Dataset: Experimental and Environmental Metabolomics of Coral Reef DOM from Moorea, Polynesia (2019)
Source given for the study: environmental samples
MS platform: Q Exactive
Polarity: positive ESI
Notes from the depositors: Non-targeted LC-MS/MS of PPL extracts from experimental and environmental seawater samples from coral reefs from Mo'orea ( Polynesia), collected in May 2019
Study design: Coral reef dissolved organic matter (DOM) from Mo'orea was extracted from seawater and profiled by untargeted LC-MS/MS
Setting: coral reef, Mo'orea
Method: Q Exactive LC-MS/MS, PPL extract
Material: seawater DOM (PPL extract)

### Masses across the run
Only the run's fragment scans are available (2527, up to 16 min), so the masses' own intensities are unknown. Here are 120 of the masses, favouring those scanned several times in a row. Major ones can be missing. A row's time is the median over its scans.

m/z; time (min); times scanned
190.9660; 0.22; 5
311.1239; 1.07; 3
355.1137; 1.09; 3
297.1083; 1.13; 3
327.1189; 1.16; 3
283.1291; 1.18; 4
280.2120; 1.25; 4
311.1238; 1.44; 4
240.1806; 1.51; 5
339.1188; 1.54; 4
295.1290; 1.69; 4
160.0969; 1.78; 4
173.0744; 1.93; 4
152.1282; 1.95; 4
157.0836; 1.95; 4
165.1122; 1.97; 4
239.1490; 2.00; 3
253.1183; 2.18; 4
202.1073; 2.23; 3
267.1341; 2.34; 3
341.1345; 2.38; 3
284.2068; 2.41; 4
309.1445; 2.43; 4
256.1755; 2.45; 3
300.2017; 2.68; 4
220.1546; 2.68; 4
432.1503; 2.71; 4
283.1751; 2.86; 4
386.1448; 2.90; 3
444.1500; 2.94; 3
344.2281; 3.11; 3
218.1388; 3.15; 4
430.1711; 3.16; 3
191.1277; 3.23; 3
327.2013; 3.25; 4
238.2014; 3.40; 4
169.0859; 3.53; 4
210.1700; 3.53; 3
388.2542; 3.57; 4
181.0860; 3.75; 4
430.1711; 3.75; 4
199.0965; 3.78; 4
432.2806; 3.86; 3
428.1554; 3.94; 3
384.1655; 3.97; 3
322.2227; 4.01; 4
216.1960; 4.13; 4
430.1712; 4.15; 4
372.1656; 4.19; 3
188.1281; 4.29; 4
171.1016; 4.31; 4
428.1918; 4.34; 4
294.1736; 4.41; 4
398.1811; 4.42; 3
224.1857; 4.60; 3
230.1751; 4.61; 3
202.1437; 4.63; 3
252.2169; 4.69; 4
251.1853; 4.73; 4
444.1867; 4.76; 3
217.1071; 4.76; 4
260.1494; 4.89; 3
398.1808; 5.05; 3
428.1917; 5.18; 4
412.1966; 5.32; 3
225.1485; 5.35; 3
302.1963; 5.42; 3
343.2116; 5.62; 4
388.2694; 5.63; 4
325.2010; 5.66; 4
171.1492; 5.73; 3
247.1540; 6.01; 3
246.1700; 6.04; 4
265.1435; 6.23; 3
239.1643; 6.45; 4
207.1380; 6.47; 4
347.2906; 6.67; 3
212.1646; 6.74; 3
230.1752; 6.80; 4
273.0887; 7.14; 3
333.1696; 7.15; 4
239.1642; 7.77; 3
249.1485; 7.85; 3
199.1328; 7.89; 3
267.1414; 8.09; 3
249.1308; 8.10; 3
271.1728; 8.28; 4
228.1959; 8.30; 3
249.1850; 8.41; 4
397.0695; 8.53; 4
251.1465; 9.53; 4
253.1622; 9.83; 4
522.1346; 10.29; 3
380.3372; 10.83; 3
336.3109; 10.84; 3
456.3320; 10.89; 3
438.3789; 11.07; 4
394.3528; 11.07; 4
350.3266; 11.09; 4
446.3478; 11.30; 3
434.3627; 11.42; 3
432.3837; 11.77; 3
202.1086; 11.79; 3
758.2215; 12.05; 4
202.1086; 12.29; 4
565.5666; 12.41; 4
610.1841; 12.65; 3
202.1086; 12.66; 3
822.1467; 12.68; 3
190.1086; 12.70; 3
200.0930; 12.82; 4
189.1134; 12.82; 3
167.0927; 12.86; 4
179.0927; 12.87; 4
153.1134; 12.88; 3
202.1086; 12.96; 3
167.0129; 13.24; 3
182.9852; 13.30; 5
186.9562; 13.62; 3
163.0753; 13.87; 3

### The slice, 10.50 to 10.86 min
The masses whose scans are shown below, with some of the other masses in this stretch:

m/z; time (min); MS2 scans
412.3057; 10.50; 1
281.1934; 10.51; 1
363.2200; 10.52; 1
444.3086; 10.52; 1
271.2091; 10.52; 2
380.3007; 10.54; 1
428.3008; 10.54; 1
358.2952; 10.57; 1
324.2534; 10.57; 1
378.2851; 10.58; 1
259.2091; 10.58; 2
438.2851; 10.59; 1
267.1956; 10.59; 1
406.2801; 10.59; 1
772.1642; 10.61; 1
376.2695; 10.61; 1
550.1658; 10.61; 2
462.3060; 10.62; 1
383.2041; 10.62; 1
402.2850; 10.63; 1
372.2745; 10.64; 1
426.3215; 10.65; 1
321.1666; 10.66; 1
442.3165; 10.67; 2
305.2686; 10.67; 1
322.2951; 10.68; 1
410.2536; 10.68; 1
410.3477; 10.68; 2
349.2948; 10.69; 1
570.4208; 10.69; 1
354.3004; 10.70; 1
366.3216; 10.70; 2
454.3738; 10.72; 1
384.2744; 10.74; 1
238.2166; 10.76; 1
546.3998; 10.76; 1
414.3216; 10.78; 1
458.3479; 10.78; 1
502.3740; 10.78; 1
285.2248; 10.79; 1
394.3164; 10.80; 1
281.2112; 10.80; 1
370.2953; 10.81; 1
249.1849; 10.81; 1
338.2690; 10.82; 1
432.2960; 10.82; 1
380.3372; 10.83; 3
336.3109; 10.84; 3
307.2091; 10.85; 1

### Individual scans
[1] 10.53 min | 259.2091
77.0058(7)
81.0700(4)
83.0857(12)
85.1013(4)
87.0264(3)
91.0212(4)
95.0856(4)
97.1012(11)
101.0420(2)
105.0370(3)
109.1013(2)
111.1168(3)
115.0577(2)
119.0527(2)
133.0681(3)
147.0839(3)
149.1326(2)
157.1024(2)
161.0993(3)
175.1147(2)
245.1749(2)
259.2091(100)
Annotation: Ion C15H31OS+, likely [M+H]+ of C15H30OS; structure open. Estimated probability 0.90.
Annotated peaks:
77.0058 = C2H5OS+
81.0700 = C6H9+
83.0857 = C6H11+
85.1013 = C6H13+
87.0264 = C4H7S+
91.0212 = C3H7OS+
95.0856 = C7H11+
97.1012 = C7H13+
101.0420 = C5H9S+
105.0370 = C4H9OS+
109.1013 = C8H13+
111.1168 = C8H15+
115.0577 = C6H11S+
119.0527 = C5H11OS+
133.0681 = C6H13OS+
147.0839 = C7H15OS+
161.0993 = C8H17OS+ loss of C7H14
175.1147 = C9H19OS+ loss of C6H12
259.2091 = C15H31OS+ precursor

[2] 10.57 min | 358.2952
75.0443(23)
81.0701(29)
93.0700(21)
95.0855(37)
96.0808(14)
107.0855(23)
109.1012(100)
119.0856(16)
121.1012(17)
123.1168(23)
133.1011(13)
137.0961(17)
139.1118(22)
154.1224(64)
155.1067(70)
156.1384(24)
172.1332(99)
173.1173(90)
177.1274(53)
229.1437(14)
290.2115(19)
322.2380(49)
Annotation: Ion formula C20H40NO4+; adduct and structure open. Estimated probability 0.93.
Annotated peaks:
75.0443 = C3H7O2+
81.0701 = C6H9+
93.0700 = C7H9+
95.0855 = C7H11+
96.0808 = C6H10N+
107.0855 = C8H11+
109.1012 = C8H13+
119.0856 = C9H11+
121.1012 = C9H13+
123.1168 = C9H15+
133.1011 = C10H13+
137.0961 = C9H13O+
139.1118 = C9H15O+
154.1224 = C9H16NO+
155.1067 = C9H15O2+
156.1384 = C9H18NO+
172.1332 = C9H18NO2+
173.1173 = C9H17O3+
177.1274 = C12H17O+
229.1437 = C12H21O4+

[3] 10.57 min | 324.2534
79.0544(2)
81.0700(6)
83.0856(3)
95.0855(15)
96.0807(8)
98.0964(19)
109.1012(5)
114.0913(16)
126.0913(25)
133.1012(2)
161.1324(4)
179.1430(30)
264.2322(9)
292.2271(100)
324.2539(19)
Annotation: Ion formula C19H34NO3+; adduct and structure open. Estimated probability 1.00.
Annotated peaks:
81.0700 = C6H9+
95.0855 = C7H11+
96.0807 = C6H10N+
98.0964 = C6H12N+
109.1012 = C8H13+
114.0913 = C6H12NO+
126.0913 = C7H12NO+
179.1430 = C12H19O+
264.2322 = C17H30NO+ loss of C2H4O2
292.2271 = C18H30NO2+ loss of CH4O
324.2539 = C19H34NO3+ precursor

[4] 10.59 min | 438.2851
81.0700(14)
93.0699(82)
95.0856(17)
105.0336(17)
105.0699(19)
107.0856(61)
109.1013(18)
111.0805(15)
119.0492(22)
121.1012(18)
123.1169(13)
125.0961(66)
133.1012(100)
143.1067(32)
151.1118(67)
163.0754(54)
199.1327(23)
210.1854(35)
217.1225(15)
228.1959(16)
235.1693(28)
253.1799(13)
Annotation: Ion formula C24H40NO6+; adduct and structure open. Estimated probability 1.00.
Annotated peaks:
81.0700 = C6H9+
93.0699 = C7H9+
95.0856 = C7H11+
105.0336 = C7H5O+
105.0699 = C8H9+
107.0856 = C8H11+
109.1013 = C8H13+
111.0805 = C7H11O+
119.0492 = C8H7O+
121.1012 = C9H13+
123.1169 = C9H15+
125.0961 = C8H13O+
133.1012 = C10H13+
143.1067 = C8H15O2+
151.1118 = C10H15O+
163.0754 = C10H11O2+
199.1327 = C11H19O3+
210.1854 = C13H24NO+
217.1225 = C14H17O2+
228.1959 = C13H26NO2+
235.1693 = C15H23O2+
253.1799 = C15H25O3+

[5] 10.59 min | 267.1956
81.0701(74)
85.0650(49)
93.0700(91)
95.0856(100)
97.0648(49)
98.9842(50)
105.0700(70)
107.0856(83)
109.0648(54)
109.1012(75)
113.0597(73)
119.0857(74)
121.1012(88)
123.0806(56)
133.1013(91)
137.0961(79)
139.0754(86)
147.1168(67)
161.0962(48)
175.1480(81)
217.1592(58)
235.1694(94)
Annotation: Ion C16H27O3+, likely [M+H]+ of C16H26O3; structure open. Estimated probability 0.75.
Annotated peaks:
81.0701 = C6H9+
85.0650 = C5H9O+
93.0700 = C7H9+
95.0856 = C7H11+
97.0648 = C6H9O+
105.0700 = C8H9+
107.0856 = C8H11+
109.0648 = C7H9O+
109.1012 = C8H13+
113.0597 = C6H9O2+
119.0857 = C9H11+
121.1012 = C9H13+
123.0806 = C8H11O+
133.1013 = C10H13+
137.0961 = C9H13O+
139.0754 = C8H11O2+
147.1168 = C11H15+
175.1480 = C13H19+ loss of C3H8O3
217.1592 = C15H21O+
235.1694 = C15H23O2+ loss of CH4O

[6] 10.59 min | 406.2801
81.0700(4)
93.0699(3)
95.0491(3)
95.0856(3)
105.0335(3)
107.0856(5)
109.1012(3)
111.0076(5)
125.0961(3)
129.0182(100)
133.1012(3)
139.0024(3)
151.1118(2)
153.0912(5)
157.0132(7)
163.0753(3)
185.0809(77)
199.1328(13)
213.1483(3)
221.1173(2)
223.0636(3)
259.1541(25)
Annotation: Ion C20H40NO7+, likely [M+NH4]+ of C20H36O7; structure open. Estimated probability 0.96. Likely class: Carboxylic acids and derivatives.
Candidates for C20H36O7 [M+NH4]+, with the chance of each:
CCCCCCOC(=O)C(O)(CC(=O)OCCCC)CC(=O)OCCCC, p=28%
CCCCCCOC(=O)CC(O)(CC(=O)OCCCC)C(=O)OCCCC (in silico), p=15%
tributyl 2-ethoxypropane-1,2,3-tricarboxylate, CCCCOC(=O)CC(CC(=O)OCCCC)(OCC)C(=O)OCCCC, p=4%
not listed, p=53%
Annotated peaks:
107.0856 = C8H11+
111.0076 = C5H3O3+
129.0182 = C5H5O4+
153.0912 = C9H13O2+
157.0132 = C6H5O5+
185.0809 = C9H13O4+
199.1328 = C11H19O3+
259.1541 = C13H23O5+

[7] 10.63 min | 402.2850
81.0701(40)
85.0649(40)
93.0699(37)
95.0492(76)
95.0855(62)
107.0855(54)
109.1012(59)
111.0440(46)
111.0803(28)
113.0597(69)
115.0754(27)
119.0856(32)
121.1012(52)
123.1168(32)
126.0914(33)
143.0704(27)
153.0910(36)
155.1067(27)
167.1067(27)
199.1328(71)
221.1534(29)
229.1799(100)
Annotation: Ion formula C21H40NO6+; adduct and structure open. Estimated probability 0.99.
Annotated peaks:
81.0701 = C6H9+
85.0649 = C5H9O+
93.0699 = C7H9+
95.0492 = C6H7O+
95.0855 = C7H11+
107.0855 = C8H11+
109.1012 = C8H13+
111.0440 = C6H7O2+
111.0803 = C7H11O+
113.0597 = C6H9O2+
115.0754 = C6H11O2+
119.0856 = C9H11+
121.1012 = C9H13+
123.1168 = C9H15+
143.0704 = C7H11O3+
153.0910 = C9H13O2+
155.1067 = C9H15O2+
167.1067 = C10H15O2+
199.1328 = C11H19O3+
221.1534 = C14H21O2+
229.1799 = C13H25O3+

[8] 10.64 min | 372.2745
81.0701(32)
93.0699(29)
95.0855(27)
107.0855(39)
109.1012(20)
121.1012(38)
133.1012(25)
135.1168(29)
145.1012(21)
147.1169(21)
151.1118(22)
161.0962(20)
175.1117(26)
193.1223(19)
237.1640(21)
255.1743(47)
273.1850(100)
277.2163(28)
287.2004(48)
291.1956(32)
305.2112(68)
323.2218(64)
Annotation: Ion C20H38NO5+, likely [M+NH4]+ of C20H34O5; structure open. Estimated probability 0.99.
Annotated peaks:
81.0701 = C6H9+
93.0699 = C7H9+
95.0855 = C7H11+
107.0855 = C8H11+
109.1012 = C8H13+
121.1012 = C9H13+
133.1012 = C10H13+
135.1168 = C10H15+
145.1012 = C11H13+
147.1169 = C11H15+
151.1118 = C10H15O+
161.0962 = C11H13O+
175.1117 = C12H15O+
193.1223 = C12H17O2+
255.1743 = C18H23O+
273.1850 = C18H25O2+
277.2163 = C18H29O2+
287.2004 = C19H27O2+
291.1956 = C18H27O3+
305.2112 = C19H29O3+
323.2218 = C19H31O4+

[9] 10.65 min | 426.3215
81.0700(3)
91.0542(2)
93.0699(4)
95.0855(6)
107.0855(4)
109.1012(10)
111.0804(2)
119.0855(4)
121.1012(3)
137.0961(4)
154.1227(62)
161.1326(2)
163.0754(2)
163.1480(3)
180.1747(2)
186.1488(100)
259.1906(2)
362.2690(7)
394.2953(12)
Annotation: Ion formula C24H44NO5+; adduct and structure open. Estimated probability 1.00.
Annotated peaks:
95.0855 = C7H11+
109.1012 = C8H13+
137.0961 = C9H13O+
154.1227 = C9H16NO+
186.1488 = C10H20NO2+
362.2690 = C22H36NO3+
394.2953 = C23H40NO4+ loss of CH4O

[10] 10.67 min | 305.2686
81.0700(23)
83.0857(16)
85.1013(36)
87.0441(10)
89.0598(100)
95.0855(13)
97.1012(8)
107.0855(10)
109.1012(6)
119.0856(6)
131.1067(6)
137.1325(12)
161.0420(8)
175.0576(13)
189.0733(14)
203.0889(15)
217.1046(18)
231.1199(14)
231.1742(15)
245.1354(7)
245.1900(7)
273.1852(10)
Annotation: Ion C17H37O4+, likely [M+H]+ of C17H36O4; structure open. Estimated probability 0.95.
Annotated peaks:
81.0700 = C6H9+
83.0857 = C6H11+
85.1013 = C6H13+
87.0441 = C4H7O2+
95.0855 = C7H11+
97.1012 = C7H13+
107.0855 = C8H11+
109.1012 = C8H13+
119.0856 = C9H11+
131.1067 = C7H15O2+
137.1325 = C10H17+

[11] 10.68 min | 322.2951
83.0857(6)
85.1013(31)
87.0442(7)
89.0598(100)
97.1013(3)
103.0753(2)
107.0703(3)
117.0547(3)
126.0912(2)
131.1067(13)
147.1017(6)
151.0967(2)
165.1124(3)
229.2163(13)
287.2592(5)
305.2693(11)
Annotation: Appears at about the same time as scan 10, and together they fit one molecule, C17H36O4, as [M+H]+ there and [M+NH4]+ here. That would make the ion C17H40NO4+.
Candidates for C17H36O4 [M+NH4]+, with the chance of each:
CCCCCCCCCCOCCOCCOCC(C)O (in silico), p=16%
not listed, p=84%
Annotated peaks:
83.0857 = C6H11+
85.1013 = C6H13+
87.0442 = C4H7O2+
131.1067 = C7H15O2+
147.1017 = C7H15O3+
229.2163 = C14H29O2+
305.2693 = C17H37O4+ loss of NH3

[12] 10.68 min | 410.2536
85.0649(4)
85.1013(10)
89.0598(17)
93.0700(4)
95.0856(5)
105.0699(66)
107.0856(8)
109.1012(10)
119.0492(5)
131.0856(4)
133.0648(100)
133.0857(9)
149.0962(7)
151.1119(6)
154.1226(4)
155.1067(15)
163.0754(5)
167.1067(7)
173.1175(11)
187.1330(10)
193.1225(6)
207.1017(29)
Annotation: Ion formula C22H36NO6+; adduct and structure open. Estimated probability 0.98.
Annotated peaks:
85.1013 = C6H13+
95.0856 = C7H11+
105.0699 = C8H9+
107.0856 = C8H11+
109.1012 = C8H13+
119.0492 = C8H7O+
131.0856 = C10H11+
133.0648 = C9H9O+
149.0962 = C10H13O+
151.1119 = C10H15O+
154.1226 = C9H16NO+
155.1067 = C9H15O2+
163.0754 = C10H11O2+
167.1067 = C10H15O2+
173.1175 = C9H17O3+
187.1330 = C10H19O3+
193.1225 = C12H17O2+
207.1017 = C12H15O3+

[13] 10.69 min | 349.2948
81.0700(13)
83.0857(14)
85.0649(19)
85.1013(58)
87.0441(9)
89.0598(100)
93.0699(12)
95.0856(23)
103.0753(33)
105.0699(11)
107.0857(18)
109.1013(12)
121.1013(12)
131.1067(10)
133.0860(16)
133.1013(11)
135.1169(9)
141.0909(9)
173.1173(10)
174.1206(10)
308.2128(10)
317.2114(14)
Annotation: Ion C19H41O5+, likely [M+H]+ of C19H40O5; structure open. Estimated probability 0.97. Likely class: Organooxygen compounds.
Candidates for C19H40O5 [M+H]+, with the chance of each:
2-[2-[2-(2-undecoxyethoxy)ethoxy]ethoxy]ethanol, CCCCCCCCCCCOCCOCCOCCOCCO, p=11%
not listed, p=89%
Annotated peaks:
81.0700 = C6H9+
83.0857 = C6H11+
85.0649 = C5H9O+
85.1013 = C6H13+
87.0441 = C4H7O2+
93.0699 = C7H9+
95.0856 = C7H11+
103.0753 = C5H11O2+
105.0699 = C8H9+
107.0857 = C8H11+
109.1013 = C8H13+
121.1013 = C9H13+
131.1067 = C7H15O2+
133.1013 = C10H13+
135.1169 = C10H15+
141.0909 = C8H13O2+
173.1173 = C9H17O3+

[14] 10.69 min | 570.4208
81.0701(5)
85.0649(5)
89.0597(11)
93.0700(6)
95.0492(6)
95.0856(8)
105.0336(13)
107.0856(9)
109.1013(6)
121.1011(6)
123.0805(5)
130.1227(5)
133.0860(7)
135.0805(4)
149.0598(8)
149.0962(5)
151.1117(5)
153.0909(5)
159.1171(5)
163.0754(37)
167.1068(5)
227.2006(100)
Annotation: Ion C28H60NO10+, likely [M+NH4]+ of C28H56O10; structure open. Estimated probability 0.98.
Candidates for C28H56O10 [M+NH4]+, with the chance of each:
CCCCCCCCCCCC(=O)OCCOCCOCCOCCOCCOCCOCCOCCO, p=49%
not listed, p=51%
Annotated peaks:
81.0701 = C6H9+
85.0649 = C5H9O+
89.0597 = C4H9O2+
93.0700 = C7H9+
95.0492 = C6H7O+
95.0856 = C7H11+
105.0336 = C7H5O+
107.0856 = C8H11+
109.1013 = C8H13+
121.1011 = C9H13+
123.0805 = C8H11O+
133.0860 = C6H13O3+
135.0805 = C9H11O+
149.0598 = C9H9O2+
149.0962 = C10H13O+
151.1117 = C10H15O+
153.0909 = C9H13O2+
159.1171 = C12H15+
163.0754 = C10H11O2+
167.1068 = C10H15O2+
227.2006 = C14H27O2+

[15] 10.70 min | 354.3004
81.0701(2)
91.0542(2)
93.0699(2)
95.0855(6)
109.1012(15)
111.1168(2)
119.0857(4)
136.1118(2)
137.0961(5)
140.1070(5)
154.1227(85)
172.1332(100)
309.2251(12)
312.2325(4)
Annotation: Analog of GABA-C12:0 (CCCCCCCCCCCC(=O)NCCCC(=O)O); mass difference +68.0626, +C5H8. Ion C21H40NO3+, neutral C21H39NO3. The link is tentative.
Annotated peaks:
81.0701 = C6H9+
95.0855 = C7H11+
109.1012 = C8H13+
137.0961 = C9H13O+
154.1227 = C9H16NO+
172.1332 = C9H18NO2+

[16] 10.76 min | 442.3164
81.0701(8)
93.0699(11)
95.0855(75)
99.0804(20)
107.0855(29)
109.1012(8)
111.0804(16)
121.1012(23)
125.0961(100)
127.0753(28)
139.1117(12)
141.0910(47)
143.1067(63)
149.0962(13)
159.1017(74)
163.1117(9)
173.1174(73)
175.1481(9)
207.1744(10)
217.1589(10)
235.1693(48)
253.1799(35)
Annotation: Ion C24H44NO6+, likely [M+NH4]+ of C24H40O6; structure open. Estimated probability 0.92.
Annotated peaks:
81.0701 = C6H9+
93.0699 = C7H9+
95.0855 = C7H11+
99.0804 = C6H11O+
107.0855 = C8H11+
109.1012 = C8H13+
111.0804 = C7H11O+
121.1012 = C9H13+
125.0961 = C8H13O+
127.0753 = C7H11O2+
139.1117 = C9H15O+
141.0910 = C8H13O2+
143.1067 = C8H15O2+
149.0962 = C10H13O+
159.1017 = C8H15O3+
163.1117 = C11H15O+
173.1174 = C9H17O3+
175.1481 = C13H19+
207.1744 = C14H23O+
217.1589 = C15H21O+
235.1693 = C15H23O2+
253.1799 = C15H25O3+

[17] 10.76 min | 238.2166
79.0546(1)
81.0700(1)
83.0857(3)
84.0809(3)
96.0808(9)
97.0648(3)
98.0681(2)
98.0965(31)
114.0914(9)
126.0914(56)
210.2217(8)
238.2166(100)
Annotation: Ion formula C15H28NO+; adduct and structure open. Estimated probability 0.99.
Annotated peaks:
83.0857 = C6H11+
84.0809 = C5H10N+
96.0808 = C6H10N+
97.0648 = C6H9O+
98.0965 = C6H12N+
114.0914 = C6H12NO+
126.0914 = C7H12NO+
210.2217 = C14H28N+ loss of CO
238.2166 = C15H28NO+ precursor

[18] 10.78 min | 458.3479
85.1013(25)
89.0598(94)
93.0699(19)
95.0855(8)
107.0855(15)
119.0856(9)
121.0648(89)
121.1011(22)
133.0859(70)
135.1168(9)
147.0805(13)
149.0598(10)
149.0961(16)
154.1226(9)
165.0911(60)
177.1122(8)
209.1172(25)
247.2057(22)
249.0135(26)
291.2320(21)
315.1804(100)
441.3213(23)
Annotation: Ion formula C25H48NO6+; adduct and structure open. Estimated probability 1.00.
Annotated peaks:
85.1013 = C6H13+
93.0699 = C7H9+
95.0855 = C7H11+
107.0855 = C8H11+
119.0856 = C9H11+
121.0648 = C8H9O+
121.1011 = C9H13+
135.1168 = C10H15+
147.0805 = C10H11O+
149.0598 = C9H9O2+
149.0961 = C10H13O+
154.1226 = C9H16NO+
165.0911 = C10H13O2+
209.1172 = C12H17O3+
247.2057 = C17H27O+
315.1804 = C16H27O6+
441.3213 = C25H45O6+ loss of NH3

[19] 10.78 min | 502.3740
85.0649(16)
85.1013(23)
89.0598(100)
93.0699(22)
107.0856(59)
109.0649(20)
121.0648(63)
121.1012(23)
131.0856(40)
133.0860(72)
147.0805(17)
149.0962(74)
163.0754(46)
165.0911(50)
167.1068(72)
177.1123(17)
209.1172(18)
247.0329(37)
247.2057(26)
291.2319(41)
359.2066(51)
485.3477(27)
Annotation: Ion formula C27H52NO7+; adduct and structure open. Estimated probability 1.00.
Annotated peaks:
85.0649 = C5H9O+
85.1013 = C6H13+
93.0699 = C7H9+
107.0856 = C8H11+
109.0649 = C7H9O+
121.0648 = C8H9O+
121.1012 = C9H13+
131.0856 = C10H11+
147.0805 = C10H11O+
149.0962 = C10H13O+
163.0754 = C10H11O2+
165.0911 = C10H13O2+
167.1068 = C10H15O2+
209.1172 = C12H17O3+
247.2057 = C17H27O+
359.2066 = C18H31O7+
485.3477 = C27H49O7+ loss of NH3

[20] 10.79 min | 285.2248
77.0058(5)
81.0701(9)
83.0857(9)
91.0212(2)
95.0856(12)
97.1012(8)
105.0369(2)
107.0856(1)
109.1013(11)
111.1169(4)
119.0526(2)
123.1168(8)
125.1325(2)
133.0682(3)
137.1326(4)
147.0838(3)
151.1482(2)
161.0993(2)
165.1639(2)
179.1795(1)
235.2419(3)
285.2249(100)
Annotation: Ion C17H33OS+, likely [M+H]+ of C17H32OS; structure open. Estimated probability 0.91.
Annotated peaks:
77.0058 = C2H5OS+
81.0701 = C6H9+
83.0857 = C6H11+
91.0212 = C3H7OS+
95.0856 = C7H11+
97.1012 = C7H13+
105.0369 = C4H9OS+
107.0856 = C8H11+
109.1013 = C8H13+
111.1169 = C8H15+
119.0526 = C5H11OS+
123.1168 = C9H15+
125.1325 = C9H17+
133.0682 = C6H13OS+
137.1326 = C10H17+
147.0838 = C7H15OS+
151.1482 = C11H19+
161.0993 = C8H17OS+
165.1639 = C12H21+
179.1795 = C13H23+
235.2419 = C17H31+ loss of H2OS
285.2249 = C17H33OS+ precursor

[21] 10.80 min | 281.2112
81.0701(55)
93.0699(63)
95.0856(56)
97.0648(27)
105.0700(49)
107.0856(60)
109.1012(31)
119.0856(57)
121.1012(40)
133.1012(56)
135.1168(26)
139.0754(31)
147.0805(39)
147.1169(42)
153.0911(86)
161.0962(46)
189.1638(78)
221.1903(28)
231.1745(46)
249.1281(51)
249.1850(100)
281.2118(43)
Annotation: Ion formula C17H29O3+; adduct and structure open. Estimated probability 1.00.
Annotated peaks:
81.0701 = C6H9+
93.0699 = C7H9+
95.0856 = C7H11+
97.0648 = C6H9O+
105.0700 = C8H9+
107.0856 = C8H11+
109.1012 = C8H13+
119.0856 = C9H11+
121.1012 = C9H13+
133.1012 = C10H13+
135.1168 = C10H15+
139.0754 = C8H11O2+
147.0805 = C10H11O+
147.1169 = C11H15+
153.0911 = C9H13O2+
189.1638 = C14H21+ loss of C3H8O3
221.1903 = C15H25O+ loss of C2H4O2
231.1745 = C16H23O+
249.1850 = C16H25O2+ loss of CH4O
281.2118 = C17H29O3+ precursor

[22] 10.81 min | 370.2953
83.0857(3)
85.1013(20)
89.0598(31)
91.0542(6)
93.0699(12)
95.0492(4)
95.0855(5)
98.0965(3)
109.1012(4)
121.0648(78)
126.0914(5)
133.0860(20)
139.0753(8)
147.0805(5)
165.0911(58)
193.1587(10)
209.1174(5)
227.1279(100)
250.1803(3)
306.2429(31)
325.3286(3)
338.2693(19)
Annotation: Ion formula C21H40NO4+; adduct and structure open. Estimated probability 1.00.
Annotated peaks:
85.1013 = C6H13+
91.0542 = C7H7+
93.0699 = C7H9+
95.0492 = C6H7O+
95.0855 = C7H11+
109.1012 = C8H13+
121.0648 = C8H9O+
139.0753 = C8H11O2+
147.0805 = C10H11O+
165.0911 = C10H13O2+
193.1587 = C13H21O+
227.1279 = C12H19O4+
306.2429 = C19H32NO2+
338.2693 = C20H36NO3+ loss of CH4O

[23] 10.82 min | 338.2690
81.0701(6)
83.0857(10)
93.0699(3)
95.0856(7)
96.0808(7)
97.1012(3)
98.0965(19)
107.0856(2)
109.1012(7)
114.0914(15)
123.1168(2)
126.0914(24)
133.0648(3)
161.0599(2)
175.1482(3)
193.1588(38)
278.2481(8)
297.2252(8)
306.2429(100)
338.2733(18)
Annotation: Ion C20H36NO3+, likely [M+H]+ of C20H35NO3; structure open. Estimated probability 0.79.
Annotated peaks:
81.0701 = C6H9+
83.0857 = C6H11+
95.0856 = C7H11+
96.0808 = C6H10N+
98.0965 = C6H12N+
109.1012 = C8H13+
114.0914 = C6H12NO+
126.0914 = C7H12NO+
193.1588 = C13H21O+
278.2481 = C18H32NO+ loss of C2H4O2
306.2429 = C19H32NO2+ loss of CH4O

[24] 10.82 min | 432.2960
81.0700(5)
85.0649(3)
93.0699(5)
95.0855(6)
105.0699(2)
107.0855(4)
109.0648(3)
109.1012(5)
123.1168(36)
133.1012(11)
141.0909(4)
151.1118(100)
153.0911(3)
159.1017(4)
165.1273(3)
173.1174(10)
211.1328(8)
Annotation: Ion C22H42NO7+, likely [M+NH4]+ of C22H38O7; structure open. Estimated probability 0.99.
Annotated peaks:
81.0700 = C6H9+
93.0699 = C7H9+
95.0855 = C7H11+
107.0855 = C8H11+
109.1012 = C8H13+
123.1168 = C9H15+
133.1012 = C10H13+
151.1118 = C10H15O+
159.1017 = C8H15O3+
173.1174 = C9H17O3+
211.1328 = C12H19O3+

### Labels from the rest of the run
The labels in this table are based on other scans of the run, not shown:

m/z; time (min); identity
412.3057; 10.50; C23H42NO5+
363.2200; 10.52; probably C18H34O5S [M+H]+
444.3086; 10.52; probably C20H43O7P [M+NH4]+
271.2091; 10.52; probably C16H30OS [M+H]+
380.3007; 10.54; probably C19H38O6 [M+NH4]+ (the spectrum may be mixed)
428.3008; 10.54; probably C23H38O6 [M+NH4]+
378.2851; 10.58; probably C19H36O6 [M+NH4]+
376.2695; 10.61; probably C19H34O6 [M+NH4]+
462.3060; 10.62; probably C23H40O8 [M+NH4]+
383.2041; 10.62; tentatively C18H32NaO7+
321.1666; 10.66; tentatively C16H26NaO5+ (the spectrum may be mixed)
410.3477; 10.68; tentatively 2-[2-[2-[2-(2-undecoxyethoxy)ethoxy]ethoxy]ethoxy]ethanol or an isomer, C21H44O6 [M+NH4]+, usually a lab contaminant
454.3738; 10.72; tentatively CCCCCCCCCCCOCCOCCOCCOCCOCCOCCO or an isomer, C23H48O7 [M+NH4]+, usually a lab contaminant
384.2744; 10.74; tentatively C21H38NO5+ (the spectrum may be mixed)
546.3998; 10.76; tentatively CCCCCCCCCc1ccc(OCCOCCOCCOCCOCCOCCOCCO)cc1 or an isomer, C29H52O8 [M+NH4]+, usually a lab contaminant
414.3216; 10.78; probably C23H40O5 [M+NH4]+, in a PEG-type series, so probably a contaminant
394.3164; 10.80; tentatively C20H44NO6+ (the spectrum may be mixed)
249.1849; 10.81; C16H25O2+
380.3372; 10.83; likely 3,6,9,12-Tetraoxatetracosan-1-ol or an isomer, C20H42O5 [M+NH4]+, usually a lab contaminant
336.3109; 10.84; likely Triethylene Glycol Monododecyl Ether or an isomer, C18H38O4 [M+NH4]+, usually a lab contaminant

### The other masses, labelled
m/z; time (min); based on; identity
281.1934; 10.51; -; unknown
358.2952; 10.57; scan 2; C20H40NO4+
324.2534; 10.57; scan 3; C19H34NO3+
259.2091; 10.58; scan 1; probably C15H30OS [M+H]+
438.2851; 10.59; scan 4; C24H40NO6+
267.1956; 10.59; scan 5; probably C16H26O3 [M+H]+
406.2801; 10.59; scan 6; probably C20H36O7 [M+NH4]+
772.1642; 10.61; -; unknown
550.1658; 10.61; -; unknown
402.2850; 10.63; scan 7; C21H40NO6+
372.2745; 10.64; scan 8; probably C20H34O5 [M+NH4]+
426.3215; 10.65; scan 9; C24H44NO5+
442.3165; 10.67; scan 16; probably C24H40O6 [M+NH4]+
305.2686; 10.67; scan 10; probably C17H36O4 [M+H]+
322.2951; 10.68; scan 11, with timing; probably [M+NH4]+ of the molecule that gives 305.2686 (C17H36O4)
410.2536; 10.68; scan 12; C22H36NO6+
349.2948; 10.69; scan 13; probably C19H40O5 [M+H]+
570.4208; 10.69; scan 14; probably C28H56O10 [M+NH4]+
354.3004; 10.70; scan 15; C21H40NO3+
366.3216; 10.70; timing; probably [M+NH4]+ of the molecule that gives 349.2948 (C19H40O5)
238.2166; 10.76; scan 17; C15H28NO+
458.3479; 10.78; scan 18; C25H48NO6+, in a PEG-type series, so probably a contaminant
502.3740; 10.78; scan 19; C27H52NO7+, in a PEG-type series, so probably a contaminant
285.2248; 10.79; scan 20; probably C17H32OS [M+H]+
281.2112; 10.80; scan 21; C17H29O3+
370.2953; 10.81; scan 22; C21H40NO4+, in a PEG-type series, so probably a contaminant
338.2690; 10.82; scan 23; probably C20H35NO3 [M+H]+
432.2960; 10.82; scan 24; probably C22H38O7 [M+NH4]+
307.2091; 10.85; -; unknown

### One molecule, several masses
- At 10.67 min, 2 masses probably come from one molecule, C17H36O4: 305.2686 [M+H]+ and 322.2951 [M+NH4]+.
- At 10.69 min, 2 masses probably come from one molecule, C19H40O5: 349.2948 [M+H]+ and 366.3216 [M+NH4]+.